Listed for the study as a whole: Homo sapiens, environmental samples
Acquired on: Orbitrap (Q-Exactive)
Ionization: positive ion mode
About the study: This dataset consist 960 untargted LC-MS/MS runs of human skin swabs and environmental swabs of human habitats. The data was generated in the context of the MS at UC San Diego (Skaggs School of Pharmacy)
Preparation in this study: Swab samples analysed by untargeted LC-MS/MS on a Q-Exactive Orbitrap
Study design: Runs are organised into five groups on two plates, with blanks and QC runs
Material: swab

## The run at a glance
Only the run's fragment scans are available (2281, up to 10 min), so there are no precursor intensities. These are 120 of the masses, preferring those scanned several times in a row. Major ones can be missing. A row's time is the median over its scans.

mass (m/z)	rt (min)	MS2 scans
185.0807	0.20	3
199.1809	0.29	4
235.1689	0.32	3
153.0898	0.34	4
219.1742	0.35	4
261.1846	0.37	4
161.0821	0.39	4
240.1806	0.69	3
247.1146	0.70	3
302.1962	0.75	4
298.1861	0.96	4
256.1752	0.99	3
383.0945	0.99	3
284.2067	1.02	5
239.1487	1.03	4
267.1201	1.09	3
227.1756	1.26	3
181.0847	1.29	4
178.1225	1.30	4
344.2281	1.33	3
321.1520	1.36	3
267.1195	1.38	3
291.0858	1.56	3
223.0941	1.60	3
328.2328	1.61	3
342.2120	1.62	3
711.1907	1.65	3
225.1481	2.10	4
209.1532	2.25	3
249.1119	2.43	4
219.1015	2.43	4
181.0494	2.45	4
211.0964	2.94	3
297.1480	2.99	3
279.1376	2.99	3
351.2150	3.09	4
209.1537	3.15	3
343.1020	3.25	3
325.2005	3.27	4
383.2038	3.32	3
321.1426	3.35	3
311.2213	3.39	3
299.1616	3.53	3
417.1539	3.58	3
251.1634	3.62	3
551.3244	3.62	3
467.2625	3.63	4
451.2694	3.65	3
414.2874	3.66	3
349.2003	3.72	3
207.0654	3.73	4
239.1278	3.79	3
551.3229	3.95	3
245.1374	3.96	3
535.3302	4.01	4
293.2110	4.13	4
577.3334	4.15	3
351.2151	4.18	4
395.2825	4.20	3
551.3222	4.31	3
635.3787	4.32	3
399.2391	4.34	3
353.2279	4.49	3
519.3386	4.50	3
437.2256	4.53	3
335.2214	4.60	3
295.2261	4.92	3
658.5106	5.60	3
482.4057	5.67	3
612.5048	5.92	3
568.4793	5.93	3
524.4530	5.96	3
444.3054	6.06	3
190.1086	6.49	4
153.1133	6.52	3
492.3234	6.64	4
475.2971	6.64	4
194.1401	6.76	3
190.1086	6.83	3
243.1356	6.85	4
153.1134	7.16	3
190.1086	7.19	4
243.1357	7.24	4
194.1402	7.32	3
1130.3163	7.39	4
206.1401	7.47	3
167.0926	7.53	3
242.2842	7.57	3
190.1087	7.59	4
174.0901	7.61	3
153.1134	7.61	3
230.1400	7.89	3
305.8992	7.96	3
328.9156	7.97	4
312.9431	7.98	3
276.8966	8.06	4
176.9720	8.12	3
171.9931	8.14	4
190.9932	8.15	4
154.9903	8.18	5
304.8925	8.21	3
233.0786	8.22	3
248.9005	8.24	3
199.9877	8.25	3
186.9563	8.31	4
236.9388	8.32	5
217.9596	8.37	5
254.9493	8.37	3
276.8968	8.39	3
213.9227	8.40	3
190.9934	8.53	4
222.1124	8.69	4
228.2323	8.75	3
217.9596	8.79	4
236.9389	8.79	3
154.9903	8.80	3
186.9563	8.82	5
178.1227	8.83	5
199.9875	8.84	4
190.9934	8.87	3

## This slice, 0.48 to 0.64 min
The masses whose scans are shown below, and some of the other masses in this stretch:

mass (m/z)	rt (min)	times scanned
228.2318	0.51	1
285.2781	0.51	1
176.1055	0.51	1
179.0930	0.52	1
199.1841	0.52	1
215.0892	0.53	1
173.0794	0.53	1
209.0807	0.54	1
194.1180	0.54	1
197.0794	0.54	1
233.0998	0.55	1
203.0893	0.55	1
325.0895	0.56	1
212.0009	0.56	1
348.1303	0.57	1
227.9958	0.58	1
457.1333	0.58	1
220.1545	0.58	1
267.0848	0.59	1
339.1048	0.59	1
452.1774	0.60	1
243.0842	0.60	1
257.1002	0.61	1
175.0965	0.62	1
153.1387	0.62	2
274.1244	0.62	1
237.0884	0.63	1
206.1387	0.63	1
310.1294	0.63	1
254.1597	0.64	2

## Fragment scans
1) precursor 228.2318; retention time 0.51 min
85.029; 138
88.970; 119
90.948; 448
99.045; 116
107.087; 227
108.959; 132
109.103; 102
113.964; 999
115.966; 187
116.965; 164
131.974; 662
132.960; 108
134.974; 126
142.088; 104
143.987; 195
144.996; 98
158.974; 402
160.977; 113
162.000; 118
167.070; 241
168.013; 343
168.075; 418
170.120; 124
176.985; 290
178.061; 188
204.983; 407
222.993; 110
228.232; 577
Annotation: Best ion formula, uncertain: C14H30NO+. A better scan would help confirm this. Some main peaks are unassigned, so the spectrum may be mixed.

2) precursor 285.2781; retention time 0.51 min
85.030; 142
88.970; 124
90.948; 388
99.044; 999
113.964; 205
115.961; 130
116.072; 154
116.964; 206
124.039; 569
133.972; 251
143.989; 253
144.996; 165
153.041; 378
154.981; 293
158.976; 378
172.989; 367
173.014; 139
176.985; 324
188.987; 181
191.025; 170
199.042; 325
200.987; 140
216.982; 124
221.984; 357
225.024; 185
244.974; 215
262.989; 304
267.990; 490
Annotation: Best ion formula, uncertain: C18H37O2+. Some main peaks are unassigned, so the spectrum may be mixed.

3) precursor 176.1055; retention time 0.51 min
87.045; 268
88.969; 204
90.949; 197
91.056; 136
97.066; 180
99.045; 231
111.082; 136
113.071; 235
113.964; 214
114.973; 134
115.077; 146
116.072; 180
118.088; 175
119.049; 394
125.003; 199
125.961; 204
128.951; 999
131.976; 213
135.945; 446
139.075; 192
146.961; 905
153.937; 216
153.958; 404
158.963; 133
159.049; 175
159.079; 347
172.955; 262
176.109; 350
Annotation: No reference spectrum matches. No confident formula. Mass differences fit NH3 to 159.079.

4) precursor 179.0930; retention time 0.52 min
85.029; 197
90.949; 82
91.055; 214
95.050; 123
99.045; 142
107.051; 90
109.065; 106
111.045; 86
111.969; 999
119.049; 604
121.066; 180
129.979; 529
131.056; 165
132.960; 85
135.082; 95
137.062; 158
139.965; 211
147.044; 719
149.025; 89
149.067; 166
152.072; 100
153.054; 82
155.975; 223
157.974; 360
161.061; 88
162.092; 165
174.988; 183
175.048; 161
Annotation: Best ion formula, uncertain: C8H11N4O+. A better scan would help confirm this. Some main peaks are unassigned, so the spectrum may be mixed.

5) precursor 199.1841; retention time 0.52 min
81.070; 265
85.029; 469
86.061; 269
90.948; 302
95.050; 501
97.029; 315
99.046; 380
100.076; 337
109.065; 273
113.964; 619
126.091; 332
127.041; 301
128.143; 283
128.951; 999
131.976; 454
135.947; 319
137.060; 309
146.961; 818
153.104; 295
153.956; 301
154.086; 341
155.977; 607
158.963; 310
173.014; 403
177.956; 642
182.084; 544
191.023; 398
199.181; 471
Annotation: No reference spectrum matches. No confident formula.

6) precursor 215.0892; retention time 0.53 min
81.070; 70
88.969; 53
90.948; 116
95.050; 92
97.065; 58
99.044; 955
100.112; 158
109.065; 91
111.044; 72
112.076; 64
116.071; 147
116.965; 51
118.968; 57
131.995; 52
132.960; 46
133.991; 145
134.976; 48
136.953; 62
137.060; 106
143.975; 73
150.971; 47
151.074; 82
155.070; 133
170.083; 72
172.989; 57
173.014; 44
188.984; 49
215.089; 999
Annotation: Best ion formula, uncertain: C8H16NaO5+. The call may need more than this one scan.

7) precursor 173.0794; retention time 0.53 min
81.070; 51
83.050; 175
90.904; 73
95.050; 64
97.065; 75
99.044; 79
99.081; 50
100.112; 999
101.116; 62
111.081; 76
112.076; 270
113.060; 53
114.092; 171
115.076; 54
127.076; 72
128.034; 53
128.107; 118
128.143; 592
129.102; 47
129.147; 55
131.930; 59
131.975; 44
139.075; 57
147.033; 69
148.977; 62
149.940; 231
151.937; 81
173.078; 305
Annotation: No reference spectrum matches. No confident formula. Small ions: 112.076 C6H10NO+, 111.081 C7H11O+, 99.044 C5H7O2+, 97.065 C6H9O+, 83.050 C5H7O+.

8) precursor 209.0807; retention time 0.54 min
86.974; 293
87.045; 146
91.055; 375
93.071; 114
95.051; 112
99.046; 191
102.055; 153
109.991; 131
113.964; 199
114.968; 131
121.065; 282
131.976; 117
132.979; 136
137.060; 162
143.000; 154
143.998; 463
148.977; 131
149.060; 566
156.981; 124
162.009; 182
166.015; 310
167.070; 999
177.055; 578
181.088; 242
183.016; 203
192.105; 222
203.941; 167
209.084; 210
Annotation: Composition C11H13O4+; not identified further.

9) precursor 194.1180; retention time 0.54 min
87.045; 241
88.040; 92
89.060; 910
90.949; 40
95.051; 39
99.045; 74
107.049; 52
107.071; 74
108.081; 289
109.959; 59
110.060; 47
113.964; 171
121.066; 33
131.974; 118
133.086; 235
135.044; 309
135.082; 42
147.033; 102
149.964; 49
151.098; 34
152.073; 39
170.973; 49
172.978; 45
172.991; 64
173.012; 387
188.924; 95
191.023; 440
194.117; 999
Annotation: Best ion formula, uncertain: C11H16NO2+.

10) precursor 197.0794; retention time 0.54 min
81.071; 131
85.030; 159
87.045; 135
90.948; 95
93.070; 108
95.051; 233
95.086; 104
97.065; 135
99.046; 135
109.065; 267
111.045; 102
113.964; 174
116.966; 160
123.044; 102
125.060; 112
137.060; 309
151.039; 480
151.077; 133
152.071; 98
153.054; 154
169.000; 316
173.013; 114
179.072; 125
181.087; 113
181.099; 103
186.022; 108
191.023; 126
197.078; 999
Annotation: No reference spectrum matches. No confident formula. Small ions: 153.054 C8H9O3+, 125.060 C7H9O2+, 109.065 C7H9O+, 97.065 C6H9O+, 93.070 C7H9+.

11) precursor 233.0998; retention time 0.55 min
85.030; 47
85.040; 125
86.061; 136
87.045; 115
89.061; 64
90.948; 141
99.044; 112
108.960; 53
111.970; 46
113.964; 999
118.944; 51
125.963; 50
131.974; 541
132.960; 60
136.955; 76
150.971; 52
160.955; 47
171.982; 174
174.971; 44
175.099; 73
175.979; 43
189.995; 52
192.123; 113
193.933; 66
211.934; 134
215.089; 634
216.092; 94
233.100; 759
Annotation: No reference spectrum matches. No confident formula. Mass differences fit H2O to 215.089. Small ions: 85.040 C3H5N2O+.

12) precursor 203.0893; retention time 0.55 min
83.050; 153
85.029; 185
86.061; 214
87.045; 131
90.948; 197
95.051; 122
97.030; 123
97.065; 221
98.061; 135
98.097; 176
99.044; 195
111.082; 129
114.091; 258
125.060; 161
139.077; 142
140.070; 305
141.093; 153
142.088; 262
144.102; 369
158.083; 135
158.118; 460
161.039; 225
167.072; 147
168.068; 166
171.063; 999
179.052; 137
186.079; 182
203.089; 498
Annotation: Best ion formula, uncertain: C9H15O5+. Some main peaks are unassigned, so the spectrum may be mixed.

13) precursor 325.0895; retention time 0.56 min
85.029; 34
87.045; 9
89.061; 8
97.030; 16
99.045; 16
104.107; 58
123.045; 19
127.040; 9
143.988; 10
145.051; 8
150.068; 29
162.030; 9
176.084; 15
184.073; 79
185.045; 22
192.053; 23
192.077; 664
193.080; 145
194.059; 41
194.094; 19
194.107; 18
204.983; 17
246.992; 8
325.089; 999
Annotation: Best ion formula, uncertain: C13H18NaO8+.

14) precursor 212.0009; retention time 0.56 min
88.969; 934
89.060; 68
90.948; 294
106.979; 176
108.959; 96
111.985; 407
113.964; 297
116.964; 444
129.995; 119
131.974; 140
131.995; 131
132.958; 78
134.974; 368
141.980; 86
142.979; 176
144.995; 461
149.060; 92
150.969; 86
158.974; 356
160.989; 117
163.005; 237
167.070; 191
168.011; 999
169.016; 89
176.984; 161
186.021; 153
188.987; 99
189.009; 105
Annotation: Likely iron adduct ion: FeC7H10NO3+.

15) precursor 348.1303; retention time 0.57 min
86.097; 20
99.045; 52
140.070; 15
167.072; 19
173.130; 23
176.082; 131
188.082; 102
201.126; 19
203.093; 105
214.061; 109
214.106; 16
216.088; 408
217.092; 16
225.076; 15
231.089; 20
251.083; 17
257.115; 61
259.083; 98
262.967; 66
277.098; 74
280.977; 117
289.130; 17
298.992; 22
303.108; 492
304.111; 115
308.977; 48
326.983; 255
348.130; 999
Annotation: [M+H]+ of C15H17N5O5; probably Kinetin Riboside, OCC1OC(n2cnc3c(NCc4ccco4)ncnc32)C(O)C1O or a near isomer. A better scan would help confirm this.
Chance of each structure for C15H17N5O5 [M+H]+: 0.38 Kinetin Riboside, OCC1OC(n2cnc3c(NCc4ccco4)ncnc32)C(O)C1O; 0.62 something else

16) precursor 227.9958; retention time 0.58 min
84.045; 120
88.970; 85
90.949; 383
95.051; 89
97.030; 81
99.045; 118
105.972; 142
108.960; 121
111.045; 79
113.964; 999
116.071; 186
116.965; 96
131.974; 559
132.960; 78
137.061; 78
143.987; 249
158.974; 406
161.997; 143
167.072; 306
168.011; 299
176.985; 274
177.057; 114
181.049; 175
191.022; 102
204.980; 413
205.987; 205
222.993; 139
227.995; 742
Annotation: Likely iron adduct ion: FeC7H10NO4+.

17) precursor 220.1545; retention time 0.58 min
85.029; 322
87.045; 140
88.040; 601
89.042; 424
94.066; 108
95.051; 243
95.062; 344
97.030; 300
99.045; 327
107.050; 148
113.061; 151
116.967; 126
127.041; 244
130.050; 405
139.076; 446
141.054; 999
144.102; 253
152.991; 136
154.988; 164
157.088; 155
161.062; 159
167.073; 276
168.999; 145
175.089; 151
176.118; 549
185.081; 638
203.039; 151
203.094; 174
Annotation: Best ion formula, uncertain: C10H22NO4+. A better scan would help confirm this. Some main peaks are unassigned, so the spectrum may be mixed.

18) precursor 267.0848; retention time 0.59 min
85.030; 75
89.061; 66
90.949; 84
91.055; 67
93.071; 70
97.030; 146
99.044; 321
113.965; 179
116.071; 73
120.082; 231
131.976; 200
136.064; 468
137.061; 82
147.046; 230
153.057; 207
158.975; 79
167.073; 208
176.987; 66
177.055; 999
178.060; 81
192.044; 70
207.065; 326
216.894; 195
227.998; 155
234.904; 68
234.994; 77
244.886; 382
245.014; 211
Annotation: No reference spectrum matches. No confident formula. Mass differences fit C2H4O2 to 207.065. Small ions: 99.044 C5H7O2+.

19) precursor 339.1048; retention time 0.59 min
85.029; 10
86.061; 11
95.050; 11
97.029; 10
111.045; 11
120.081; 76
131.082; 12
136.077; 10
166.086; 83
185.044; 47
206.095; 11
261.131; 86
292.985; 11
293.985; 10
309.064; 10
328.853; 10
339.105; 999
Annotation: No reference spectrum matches. No confident formula. Small ions: 131.082 C5H11N2O2+, 120.081 C8H10N+.

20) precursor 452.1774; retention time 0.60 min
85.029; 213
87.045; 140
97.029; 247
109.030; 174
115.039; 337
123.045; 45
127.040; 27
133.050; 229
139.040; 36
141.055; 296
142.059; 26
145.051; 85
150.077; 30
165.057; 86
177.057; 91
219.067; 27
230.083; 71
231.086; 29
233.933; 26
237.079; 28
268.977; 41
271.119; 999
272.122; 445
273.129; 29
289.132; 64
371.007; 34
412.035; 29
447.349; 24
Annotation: Tentatively COc1cc(OC2OC(COC3OCC(O)(CO)C3O)C(O)C(O)C2O)ccc1O or a related isomer (C18H26O12, [M+NH4]+).

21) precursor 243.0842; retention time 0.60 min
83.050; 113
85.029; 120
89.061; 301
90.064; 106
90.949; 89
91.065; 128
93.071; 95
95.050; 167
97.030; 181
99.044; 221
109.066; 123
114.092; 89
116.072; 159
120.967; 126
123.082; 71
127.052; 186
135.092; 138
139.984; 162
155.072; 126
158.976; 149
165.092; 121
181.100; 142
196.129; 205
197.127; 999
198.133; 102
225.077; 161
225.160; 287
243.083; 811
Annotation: Best ion formula, uncertain: C9H16NaO6+. Another ion of the same compound would help confirm this.

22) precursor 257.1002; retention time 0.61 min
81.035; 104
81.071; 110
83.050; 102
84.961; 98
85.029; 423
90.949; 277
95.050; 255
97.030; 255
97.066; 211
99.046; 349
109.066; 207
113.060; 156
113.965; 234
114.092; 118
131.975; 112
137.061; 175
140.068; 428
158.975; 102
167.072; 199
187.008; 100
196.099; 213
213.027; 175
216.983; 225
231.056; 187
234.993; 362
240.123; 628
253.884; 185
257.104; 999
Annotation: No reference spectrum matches. No confident formula. Small ions: 113.060 C6H9O2+, 85.029 C4H5O2+.

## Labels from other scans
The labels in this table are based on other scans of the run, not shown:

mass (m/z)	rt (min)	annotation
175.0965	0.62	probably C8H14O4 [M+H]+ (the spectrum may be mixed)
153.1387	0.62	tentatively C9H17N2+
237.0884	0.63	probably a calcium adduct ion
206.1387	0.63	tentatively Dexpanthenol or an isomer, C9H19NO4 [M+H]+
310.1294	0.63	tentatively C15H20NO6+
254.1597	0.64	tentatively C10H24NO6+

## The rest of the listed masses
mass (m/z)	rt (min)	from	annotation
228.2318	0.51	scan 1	tentatively C14H30NO+ (the spectrum may be mixed)
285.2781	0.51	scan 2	tentatively C18H37O2+ (the spectrum may be mixed)
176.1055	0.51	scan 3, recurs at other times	not assigned (perhaps background, or a peak's tail)
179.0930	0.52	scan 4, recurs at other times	tentatively C8H11N4O+ (the spectrum may be mixed) (perhaps background, or a peak's tail)
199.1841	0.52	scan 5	not assigned
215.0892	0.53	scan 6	tentatively C8H16NaO5+
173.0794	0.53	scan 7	not assigned
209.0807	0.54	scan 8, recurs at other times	probably C11H13O4+ (perhaps background, or a peak's tail)
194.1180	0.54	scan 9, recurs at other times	tentatively C11H16NO2+ (perhaps background, or a peak's tail)
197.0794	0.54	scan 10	not assigned
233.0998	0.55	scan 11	not assigned
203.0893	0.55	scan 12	tentatively C9H15O5+ (the spectrum may be mixed)
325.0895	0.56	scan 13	tentatively C13H18NaO8+
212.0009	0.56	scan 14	probably an iron adduct ion
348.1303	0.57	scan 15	likely Kinetin Riboside or an isomer, C15H17N5O5 [M+H]+
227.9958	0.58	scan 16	probably an iron adduct ion
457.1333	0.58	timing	probably [M+Na]+ of the molecule that gives 452.1774 (C18H26O12)
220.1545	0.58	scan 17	tentatively C10H22NO4+ (the spectrum may be mixed)
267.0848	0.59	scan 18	not assigned
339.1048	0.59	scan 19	not assigned
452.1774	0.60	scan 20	tentatively COc1cc(OC2OC(COC3OCC(O)(CO)C3O)C(O)C(O)C2O)ccc1O or an isomer, C18H26O12 [M+NH4]+
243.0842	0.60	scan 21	tentatively C9H16NaO6+
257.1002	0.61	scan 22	not assigned
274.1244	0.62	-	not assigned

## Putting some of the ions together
- At 0.60 min, 2 masses probably come from one molecule, tentatively COc1cc(OC2OC(COC3OCC(O)(CO)C3O)C(O)C(O)C2O)ccc1O or an isomer (C18H26O12): 452.1774 [M+NH4]+ and 457.1333 [M+Na]+.